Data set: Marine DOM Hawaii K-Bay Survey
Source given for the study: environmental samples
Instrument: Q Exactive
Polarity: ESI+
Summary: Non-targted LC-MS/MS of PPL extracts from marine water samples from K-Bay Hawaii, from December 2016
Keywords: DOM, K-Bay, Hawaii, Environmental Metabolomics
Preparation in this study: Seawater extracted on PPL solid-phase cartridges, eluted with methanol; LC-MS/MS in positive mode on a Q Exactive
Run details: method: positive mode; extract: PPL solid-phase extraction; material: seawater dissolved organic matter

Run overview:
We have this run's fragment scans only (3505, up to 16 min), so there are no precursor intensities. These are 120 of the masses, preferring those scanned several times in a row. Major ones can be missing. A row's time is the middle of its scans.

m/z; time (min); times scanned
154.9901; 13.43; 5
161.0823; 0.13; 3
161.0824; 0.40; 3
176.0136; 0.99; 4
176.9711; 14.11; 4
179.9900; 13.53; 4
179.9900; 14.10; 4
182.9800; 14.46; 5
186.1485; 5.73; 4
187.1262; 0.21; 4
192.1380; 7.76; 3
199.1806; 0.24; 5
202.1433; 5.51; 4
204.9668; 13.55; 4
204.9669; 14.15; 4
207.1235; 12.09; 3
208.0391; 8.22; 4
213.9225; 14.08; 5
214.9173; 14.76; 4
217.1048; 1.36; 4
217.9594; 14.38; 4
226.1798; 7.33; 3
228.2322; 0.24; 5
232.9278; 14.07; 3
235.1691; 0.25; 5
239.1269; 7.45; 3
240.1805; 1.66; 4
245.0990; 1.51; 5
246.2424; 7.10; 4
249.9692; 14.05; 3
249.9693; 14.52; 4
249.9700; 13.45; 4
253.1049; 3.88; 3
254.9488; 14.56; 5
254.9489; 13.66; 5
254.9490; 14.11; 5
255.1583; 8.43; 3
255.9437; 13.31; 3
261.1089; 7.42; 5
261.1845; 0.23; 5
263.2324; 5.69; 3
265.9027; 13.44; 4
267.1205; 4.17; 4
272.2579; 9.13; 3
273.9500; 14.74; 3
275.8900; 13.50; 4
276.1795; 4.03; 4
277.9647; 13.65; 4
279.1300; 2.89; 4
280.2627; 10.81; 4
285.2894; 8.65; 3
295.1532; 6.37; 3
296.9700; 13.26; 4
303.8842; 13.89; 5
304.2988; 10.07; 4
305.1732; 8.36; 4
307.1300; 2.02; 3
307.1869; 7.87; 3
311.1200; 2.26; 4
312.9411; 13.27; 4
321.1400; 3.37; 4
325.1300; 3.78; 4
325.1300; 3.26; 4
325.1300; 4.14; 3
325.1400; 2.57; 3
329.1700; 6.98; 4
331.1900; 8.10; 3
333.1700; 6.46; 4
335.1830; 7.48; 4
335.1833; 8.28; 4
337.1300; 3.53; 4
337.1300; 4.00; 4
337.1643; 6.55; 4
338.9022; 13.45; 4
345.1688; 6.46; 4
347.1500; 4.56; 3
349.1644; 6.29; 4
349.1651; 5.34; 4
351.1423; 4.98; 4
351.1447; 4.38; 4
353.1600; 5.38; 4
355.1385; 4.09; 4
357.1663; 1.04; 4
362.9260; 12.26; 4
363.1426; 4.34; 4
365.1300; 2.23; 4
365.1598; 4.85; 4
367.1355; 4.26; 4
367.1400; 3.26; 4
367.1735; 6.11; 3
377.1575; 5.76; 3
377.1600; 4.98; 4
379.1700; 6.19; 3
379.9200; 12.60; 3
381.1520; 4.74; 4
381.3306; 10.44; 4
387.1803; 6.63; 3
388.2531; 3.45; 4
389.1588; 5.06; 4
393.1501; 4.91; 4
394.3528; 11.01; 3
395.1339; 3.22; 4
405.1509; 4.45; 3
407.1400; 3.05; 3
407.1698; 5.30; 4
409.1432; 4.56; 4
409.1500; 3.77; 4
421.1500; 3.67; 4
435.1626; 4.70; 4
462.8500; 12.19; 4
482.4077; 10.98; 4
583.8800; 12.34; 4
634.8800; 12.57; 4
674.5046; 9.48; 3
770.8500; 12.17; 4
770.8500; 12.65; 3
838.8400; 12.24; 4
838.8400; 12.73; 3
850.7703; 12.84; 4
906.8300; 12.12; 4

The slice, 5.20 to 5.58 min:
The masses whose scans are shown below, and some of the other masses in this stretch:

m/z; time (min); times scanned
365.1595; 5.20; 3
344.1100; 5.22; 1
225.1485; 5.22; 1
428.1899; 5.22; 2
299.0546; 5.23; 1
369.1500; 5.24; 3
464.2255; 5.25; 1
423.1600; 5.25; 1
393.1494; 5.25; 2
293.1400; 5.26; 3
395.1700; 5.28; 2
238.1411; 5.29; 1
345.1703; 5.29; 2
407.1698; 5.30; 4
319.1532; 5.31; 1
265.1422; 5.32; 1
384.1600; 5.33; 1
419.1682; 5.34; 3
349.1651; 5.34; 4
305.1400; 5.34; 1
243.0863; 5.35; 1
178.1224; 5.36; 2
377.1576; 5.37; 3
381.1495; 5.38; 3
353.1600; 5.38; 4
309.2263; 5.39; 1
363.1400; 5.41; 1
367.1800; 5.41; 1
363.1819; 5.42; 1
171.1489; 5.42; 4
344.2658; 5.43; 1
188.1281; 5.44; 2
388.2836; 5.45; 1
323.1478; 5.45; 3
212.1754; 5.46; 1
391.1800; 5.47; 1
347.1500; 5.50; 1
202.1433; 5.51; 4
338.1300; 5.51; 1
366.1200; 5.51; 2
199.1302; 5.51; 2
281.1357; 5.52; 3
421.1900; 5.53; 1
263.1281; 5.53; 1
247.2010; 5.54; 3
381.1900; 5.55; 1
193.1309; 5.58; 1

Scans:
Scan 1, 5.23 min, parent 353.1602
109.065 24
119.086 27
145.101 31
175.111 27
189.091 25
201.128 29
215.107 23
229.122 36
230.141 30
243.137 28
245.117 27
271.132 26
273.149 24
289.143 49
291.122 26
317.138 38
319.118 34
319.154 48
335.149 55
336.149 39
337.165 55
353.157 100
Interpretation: Reads as calcium adduct ion (CaC12H29N2O7+).

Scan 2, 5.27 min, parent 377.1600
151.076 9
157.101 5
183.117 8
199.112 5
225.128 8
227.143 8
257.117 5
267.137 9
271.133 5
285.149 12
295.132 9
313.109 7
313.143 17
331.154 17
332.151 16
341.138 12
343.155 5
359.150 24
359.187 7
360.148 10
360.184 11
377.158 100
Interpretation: Likely formula C20H24O7 ([M+H]+, ion C20H25O7+).
Peak assignments:
  m/z 151.076 C9H11O2+
  m/z 157.101 C12H13+
  m/z 183.117 C14H15+
  m/z 199.112 C14H15O+
  m/z 225.128 C16H17O+
  m/z 227.143 C16H19O+
  m/z 257.117 C16H17O3+
  m/z 267.137 C18H19O2+
  m/z 271.133 C17H19O3+
  m/z 285.149 C18H21O3+ (C2H4O4 lost)
  m/z 295.132 C19H19O3+
  m/z 313.109 C18H17O5+
  m/z 313.143 C19H21O4+ (CH2O2 + H2O lost)
  m/z 331.154 C19H23O5+ (CH2O2 lost)
  m/z 341.138 C20H21O5+ (2 H2O lost)
  m/z 359.150 C20H23O6+ (H2O lost)
  m/z 377.158 C20H25O7+ (precursor)

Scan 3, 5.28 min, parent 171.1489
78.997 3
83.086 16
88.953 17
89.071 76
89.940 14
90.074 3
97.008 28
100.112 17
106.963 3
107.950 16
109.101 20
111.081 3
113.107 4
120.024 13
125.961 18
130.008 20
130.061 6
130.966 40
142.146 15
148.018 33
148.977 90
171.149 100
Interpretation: Likely formula C9H18N2O ([M+H]+, ion C9H19N2O+). Some main peaks are unassigned, so the spectrum may be mixed.

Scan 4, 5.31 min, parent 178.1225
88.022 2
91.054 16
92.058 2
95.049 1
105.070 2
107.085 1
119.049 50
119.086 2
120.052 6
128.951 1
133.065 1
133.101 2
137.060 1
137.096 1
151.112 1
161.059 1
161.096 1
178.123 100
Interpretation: Ion formula C11H16NO+; adduct and structure open.
Peak assignments:
  m/z 91.054 C7H7+ (C4H9NO lost)
  m/z 119.049 C8H7O+ (C3H9N lost)
  m/z 133.101 C10H13+ (CH3NO lost)
  m/z 178.123 C11H16NO+ (precursor)

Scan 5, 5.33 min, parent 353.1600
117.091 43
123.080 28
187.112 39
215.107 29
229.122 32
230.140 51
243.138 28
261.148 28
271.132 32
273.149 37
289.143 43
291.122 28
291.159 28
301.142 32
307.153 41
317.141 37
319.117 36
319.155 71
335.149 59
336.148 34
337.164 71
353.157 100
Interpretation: Reads as calcium adduct ion (CaC12H29N2O7+).

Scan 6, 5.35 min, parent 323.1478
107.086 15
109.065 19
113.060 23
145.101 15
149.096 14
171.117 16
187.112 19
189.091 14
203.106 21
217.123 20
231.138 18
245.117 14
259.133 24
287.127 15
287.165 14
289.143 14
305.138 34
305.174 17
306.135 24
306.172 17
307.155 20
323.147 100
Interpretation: Likely formula C17H22O6 ([M+H]+, ion C17H23O6+).
Peak assignments:
  m/z 107.086 C8H11+
  m/z 109.065 C7H9O+
  m/z 113.060 C6H9O2+
  m/z 145.101 C11H13+
  m/z 149.096 C10H13O+
  m/z 171.117 C13H15+
  m/z 187.112 C13H15O+
  m/z 189.091 C12H13O2+
  m/z 203.106 C13H15O2+
  m/z 217.123 C14H17O2+
  m/z 231.138 C15H19O2+ (C2H4O4 lost)
  m/z 245.117 C15H17O3+ (C2H6O3 lost)
  m/z 259.133 C16H19O3+ (CH2O2 + H2O lost)
  m/z 287.127 C17H19O4+ (2 H2O lost)
  m/z 305.138 C17H21O5+ (H2O lost)
  m/z 323.147 C17H23O6+ (precursor)

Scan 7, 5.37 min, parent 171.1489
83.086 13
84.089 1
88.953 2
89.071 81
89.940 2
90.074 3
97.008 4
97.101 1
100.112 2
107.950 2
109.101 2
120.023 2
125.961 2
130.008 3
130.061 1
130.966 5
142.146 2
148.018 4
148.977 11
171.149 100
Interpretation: Likely formula C9H18N2O ([M+H]+, ion C9H19N2O+). This scan alone may not settle the call.
Possible structures for C9H18N2O [M+H]+ (probability):
  2-amino-N-cyclohexylpropanamide, CC(N)C(=O)NC1CCCCC1 (0.16)
  1-Cyclohexyl-3-ethylurea, CCNC(=O)NC1CCCCC1 (0.06)
  none of these (0.78)
Peak assignments:
  m/z 83.086 C6H11+ (C3H8N2O lost)
  m/z 89.071 C3H9N2O+ (C6H10 lost)
  m/z 171.149 C9H19N2O+ (precursor)

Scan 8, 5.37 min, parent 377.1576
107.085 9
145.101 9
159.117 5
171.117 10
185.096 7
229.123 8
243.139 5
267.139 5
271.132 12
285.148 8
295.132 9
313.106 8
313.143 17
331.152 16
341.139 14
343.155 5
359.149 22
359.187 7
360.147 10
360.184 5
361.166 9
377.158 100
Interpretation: Likely formula C20H24O7 ([M+H]+, ion C20H25O7+).
Possible structures for C20H24O7 [M+H]+ (probability):
  Ailanthone, C=C1C(O)C2(O)OCC34C(CC5C(C)=CC(=O)C(O)C5(C)C23)OC(=O)CC14 (0.25)
  none of these (0.75)
Peak assignments:
  m/z 107.085 C8H11+
  m/z 145.101 C11H13+
  m/z 159.117 C12H15+
  m/z 171.117 C13H15+
  m/z 185.096 C13H13O+
  m/z 229.123 C15H17O2+
  m/z 243.139 C16H19O2+
  m/z 267.139 C18H19O2+
  m/z 271.132 C17H19O3+
  m/z 285.148 C18H21O3+ (C2H4O4 lost)
  m/z 295.132 C19H19O3+
  m/z 313.106 C18H17O5+
  m/z 313.143 C19H21O4+ (CH2O2 + H2O lost)
  m/z 331.152 C19H23O5+ (CH2O2 lost)
  m/z 341.139 C20H21O5+ (2 H2O lost)
  m/z 359.149 C20H23O6+ (H2O lost)
  m/z 377.158 C20H25O7+ (precursor)

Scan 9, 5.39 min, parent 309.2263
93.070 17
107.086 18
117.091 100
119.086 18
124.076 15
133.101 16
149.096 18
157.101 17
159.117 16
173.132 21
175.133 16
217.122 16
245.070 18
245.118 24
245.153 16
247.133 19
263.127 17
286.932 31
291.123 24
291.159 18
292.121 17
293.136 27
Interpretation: Ion formula probably C15H33O6+. This scan alone may not settle the call.

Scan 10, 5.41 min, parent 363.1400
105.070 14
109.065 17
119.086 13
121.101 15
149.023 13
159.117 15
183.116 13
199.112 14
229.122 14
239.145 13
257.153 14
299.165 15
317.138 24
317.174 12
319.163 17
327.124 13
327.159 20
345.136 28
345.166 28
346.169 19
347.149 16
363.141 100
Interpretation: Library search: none. No confident formula. By mass alone: 159.117 C12H15+, 121.101 C9H13+, 119.086 C9H11+, 105.070 C8H9+.

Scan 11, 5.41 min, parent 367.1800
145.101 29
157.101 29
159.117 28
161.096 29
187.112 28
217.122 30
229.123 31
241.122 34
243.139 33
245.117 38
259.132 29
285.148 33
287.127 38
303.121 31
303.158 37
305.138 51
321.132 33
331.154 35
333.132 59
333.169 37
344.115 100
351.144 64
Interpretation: Likely metal adduct ion.

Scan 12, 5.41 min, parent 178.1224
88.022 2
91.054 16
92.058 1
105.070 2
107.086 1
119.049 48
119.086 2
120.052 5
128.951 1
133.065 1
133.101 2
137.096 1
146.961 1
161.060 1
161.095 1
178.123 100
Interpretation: Ion formula C11H16NO+; adduct and structure open.
Peak assignments:
  m/z 91.054 C7H7+ (C4H9NO lost)
  m/z 119.049 C8H7O+ (C3H9N lost)
  m/z 133.101 C10H13+ (CH3NO lost)
  m/z 178.123 C11H16NO+ (precursor)

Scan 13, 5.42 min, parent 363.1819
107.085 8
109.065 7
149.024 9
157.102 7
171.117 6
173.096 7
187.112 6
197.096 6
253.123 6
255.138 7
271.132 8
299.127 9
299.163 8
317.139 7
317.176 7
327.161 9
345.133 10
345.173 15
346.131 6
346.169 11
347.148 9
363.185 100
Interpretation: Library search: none. No confident formula. Losses from the precursor: H2O to 345.173, 2 H2O to 327.161, CH2O2 to 317.176. By mass alone: 171.117 C13H15+, 157.102 C12H13+, 107.085 C8H11+.

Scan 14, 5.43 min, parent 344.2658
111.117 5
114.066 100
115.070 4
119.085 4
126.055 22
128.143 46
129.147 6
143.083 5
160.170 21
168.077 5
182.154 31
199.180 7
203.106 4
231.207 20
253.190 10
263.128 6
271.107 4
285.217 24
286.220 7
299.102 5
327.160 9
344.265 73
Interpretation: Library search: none. No confident formula. By mass alone: 160.170 C9H22NO+, 128.143 C8H18N+, 111.117 C8H15+.

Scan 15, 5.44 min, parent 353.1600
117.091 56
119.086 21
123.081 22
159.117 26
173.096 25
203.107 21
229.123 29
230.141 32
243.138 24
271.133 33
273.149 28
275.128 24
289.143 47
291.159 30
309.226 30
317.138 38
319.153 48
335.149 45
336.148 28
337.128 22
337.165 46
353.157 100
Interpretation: Ion formula C18H25O7+; adduct and structure open. Another ion of the same compound would help confirm this.
Peak assignments:
  m/z 117.091 C6H13O2+
  m/z 119.086 C9H11+
  m/z 123.081 C8H11O+
  m/z 159.117 C12H15+
  m/z 173.096 C12H13O+
  m/z 203.107 C13H15O2+
  m/z 229.123 C15H17O2+
  m/z 243.138 C16H19O2+
  m/z 271.133 C17H19O3+
  m/z 273.149 C17H21O3+ (CH4O4 lost)
  m/z 275.128 C16H19O4+ (C2H6O3 lost)
  m/z 289.143 C17H21O4+ (CH2O2 + H2O lost)
  m/z 291.159 C17H23O4+ (CH2O3 lost)
  m/z 317.138 C18H21O5+ (2 H2O lost)
  m/z 335.149 C18H23O6+ (H2O lost)
  m/z 337.128 C17H21O7+ (CH4 lost)
  m/z 353.157 C18H25O7+ (precursor)

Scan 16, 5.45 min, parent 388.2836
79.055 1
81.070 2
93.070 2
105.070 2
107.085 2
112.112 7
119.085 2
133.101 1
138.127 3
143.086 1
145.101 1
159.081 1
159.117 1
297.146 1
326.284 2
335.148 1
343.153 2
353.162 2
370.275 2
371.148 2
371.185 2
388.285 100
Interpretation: Ion formula probably C24H38NO3+.
Peak assignments:
  m/z 79.055 C6H7+
  m/z 81.070 C6H9+
  m/z 93.070 C7H9+
  m/z 105.070 C8H9+
  m/z 107.085 C8H11+
  m/z 112.112 C7H14N+
  m/z 119.085 C9H11+
  m/z 133.101 C10H13+
  m/z 138.127 C9H16N+
  m/z 143.086 C11H11+
  m/z 145.101 C11H13+
  m/z 159.081 C11H11O+
  m/z 159.117 C12H15+
  m/z 326.284 C23H36N+ (CH2O3 lost)
  m/z 370.275 C24H36NO2+ (H2O lost)
  m/z 388.285 C24H38NO3+ (precursor)

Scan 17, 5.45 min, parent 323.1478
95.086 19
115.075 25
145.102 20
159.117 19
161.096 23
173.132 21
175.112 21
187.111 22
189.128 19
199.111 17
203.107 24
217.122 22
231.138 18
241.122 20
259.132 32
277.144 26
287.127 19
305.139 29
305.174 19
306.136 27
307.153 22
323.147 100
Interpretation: Likely formula C17H22O6 ([M+H]+, ion C17H23O6+). This scan alone may not settle the call.
Peak assignments:
  m/z 95.086 C7H11+
  m/z 115.075 C6H11O2+
  m/z 145.102 C11H13+
  m/z 159.117 C12H15+
  m/z 161.096 C11H13O+
  m/z 173.132 C13H17+
  m/z 175.112 C12H15O+
  m/z 187.111 C13H15O+
  m/z 189.128 C13H17O+
  m/z 199.111 C14H15O+
  m/z 203.107 C13H15O2+
  m/z 217.122 C14H17O2+
  m/z 231.138 C15H19O2+ (C2H4O4 lost)
  m/z 241.122 C16H17O2+
  m/z 259.132 C16H19O3+ (CH2O2 + H2O lost)
  m/z 277.144 C16H21O4+ (CH2O2 lost)
  m/z 287.127 C17H19O4+ (2 H2O lost)
  m/z 305.139 C17H21O5+ (H2O lost)
  m/z 323.147 C17H23O6+ (precursor)

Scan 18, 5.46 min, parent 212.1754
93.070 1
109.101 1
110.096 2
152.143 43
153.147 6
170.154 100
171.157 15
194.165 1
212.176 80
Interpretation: Likely formula C11H21N3O ([M+H]+, ion C11H22N3O+).
Peak assignments:
  m/z 152.143 C10H18N+ (CH4N2O lost)
  m/z 170.154 C10H20NO+ (CH2N2 lost)
  m/z 212.176 C11H22N3O+ (precursor)

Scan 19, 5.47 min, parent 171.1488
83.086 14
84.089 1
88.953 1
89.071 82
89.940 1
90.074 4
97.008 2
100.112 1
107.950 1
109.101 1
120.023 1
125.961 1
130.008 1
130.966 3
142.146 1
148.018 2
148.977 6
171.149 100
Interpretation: Likely formula C9H18N2O ([M+H]+, ion C9H19N2O+). This scan alone may not settle the call.
Peak assignments:
  m/z 83.086 C6H11+ (C3H8N2O lost)
  m/z 89.071 C3H9N2O+ (C6H10 lost)
  m/z 171.149 C9H19N2O+ (precursor)

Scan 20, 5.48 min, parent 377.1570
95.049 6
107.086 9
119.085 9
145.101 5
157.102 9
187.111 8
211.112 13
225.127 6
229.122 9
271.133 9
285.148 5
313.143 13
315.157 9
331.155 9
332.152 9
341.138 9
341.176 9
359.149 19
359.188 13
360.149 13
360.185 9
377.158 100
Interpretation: Likely formula C20H24O7 ([M+H]+, ion C20H25O7+). This scan alone may not settle the call.
Possible structures for C20H24O7 [M+H]+ (probability):
  CC1CC23OC(=O)C4C5(O)OC(C)(CC5C)C(=O)C5=CC2C(O)C1(C)OC543 (0.06)
  Shinjudilactone, CC1=CC(=O)C(O)C2(C)C1CC1OC(=O)CC3C(C)C4(O)C(=O)OCC13C42 (0.04)
  none of these (0.90)
Peak assignments:
  m/z 95.049 C6H7O+
  m/z 107.086 C8H11+
  m/z 119.085 C9H11+
  m/z 145.101 C11H13+
  m/z 157.102 C12H13+
  m/z 187.111 C13H15O+
  m/z 211.112 C15H15O+
  m/z 225.127 C16H17O+
  m/z 229.122 C15H17O2+
  m/z 271.133 C17H19O3+
  m/z 285.148 C18H21O3+ (C2H4O4 lost)
  m/z 313.143 C19H21O4+ (CH2O2 + H2O lost)
  m/z 315.157 C19H23O4+ (CH2O3 lost)
  m/z 331.155 C19H23O5+ (CH2O2 lost)
  m/z 341.138 C20H21O5+ (2 H2O lost)
  m/z 359.149 C20H23O6+ (H2O lost)
  m/z 377.158 C20H25O7+ (precursor)

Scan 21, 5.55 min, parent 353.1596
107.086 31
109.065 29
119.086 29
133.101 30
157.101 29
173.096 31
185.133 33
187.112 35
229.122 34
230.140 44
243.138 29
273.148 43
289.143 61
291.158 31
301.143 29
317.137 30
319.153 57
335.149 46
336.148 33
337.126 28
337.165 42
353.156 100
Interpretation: Reads as calcium adduct ion (CaC12H29N2O7+).

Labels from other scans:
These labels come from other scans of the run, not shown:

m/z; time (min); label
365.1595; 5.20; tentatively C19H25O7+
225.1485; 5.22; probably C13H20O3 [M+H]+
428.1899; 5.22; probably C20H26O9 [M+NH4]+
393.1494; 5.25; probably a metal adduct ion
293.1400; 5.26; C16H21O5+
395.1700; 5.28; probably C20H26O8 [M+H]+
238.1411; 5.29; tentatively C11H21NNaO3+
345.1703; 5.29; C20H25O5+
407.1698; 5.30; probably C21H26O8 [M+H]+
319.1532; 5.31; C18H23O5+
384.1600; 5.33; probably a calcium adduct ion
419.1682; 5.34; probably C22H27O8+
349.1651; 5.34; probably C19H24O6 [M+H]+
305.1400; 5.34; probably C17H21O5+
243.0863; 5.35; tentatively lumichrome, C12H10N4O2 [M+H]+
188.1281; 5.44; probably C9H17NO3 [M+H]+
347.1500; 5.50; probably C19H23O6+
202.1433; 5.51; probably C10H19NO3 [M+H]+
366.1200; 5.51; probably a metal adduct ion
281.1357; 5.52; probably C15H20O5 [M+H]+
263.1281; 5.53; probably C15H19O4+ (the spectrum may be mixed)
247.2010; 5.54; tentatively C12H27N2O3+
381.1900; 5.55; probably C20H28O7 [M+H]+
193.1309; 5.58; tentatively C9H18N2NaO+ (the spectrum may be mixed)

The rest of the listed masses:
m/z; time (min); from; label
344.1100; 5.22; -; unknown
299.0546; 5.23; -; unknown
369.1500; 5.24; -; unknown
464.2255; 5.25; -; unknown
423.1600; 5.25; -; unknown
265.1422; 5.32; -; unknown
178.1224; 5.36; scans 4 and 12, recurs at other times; C11H16NO+ (perhaps background, or a peak's tail)
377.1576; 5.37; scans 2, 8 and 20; probably C20H24O7 [M+H]+
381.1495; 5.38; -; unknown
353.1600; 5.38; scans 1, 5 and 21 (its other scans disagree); probably a calcium adduct ion
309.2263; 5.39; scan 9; tentatively C15H33O6+
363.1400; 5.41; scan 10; unknown
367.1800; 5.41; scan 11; probably a metal adduct ion
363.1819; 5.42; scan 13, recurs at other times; unknown (perhaps background, or a peak's tail)
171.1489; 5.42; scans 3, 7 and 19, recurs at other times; probably C9H18N2O [M+H]+ (the spectrum may be mixed) (perhaps background, or a peak's tail)
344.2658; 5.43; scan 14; unknown
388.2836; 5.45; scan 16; tentatively C24H38NO3+
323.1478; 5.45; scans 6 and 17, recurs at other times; probably C17H22O6 [M+H]+ (perhaps background, or a peak's tail)
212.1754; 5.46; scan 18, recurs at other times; probably C11H21N3O [M+H]+ (perhaps background, or a peak's tail)
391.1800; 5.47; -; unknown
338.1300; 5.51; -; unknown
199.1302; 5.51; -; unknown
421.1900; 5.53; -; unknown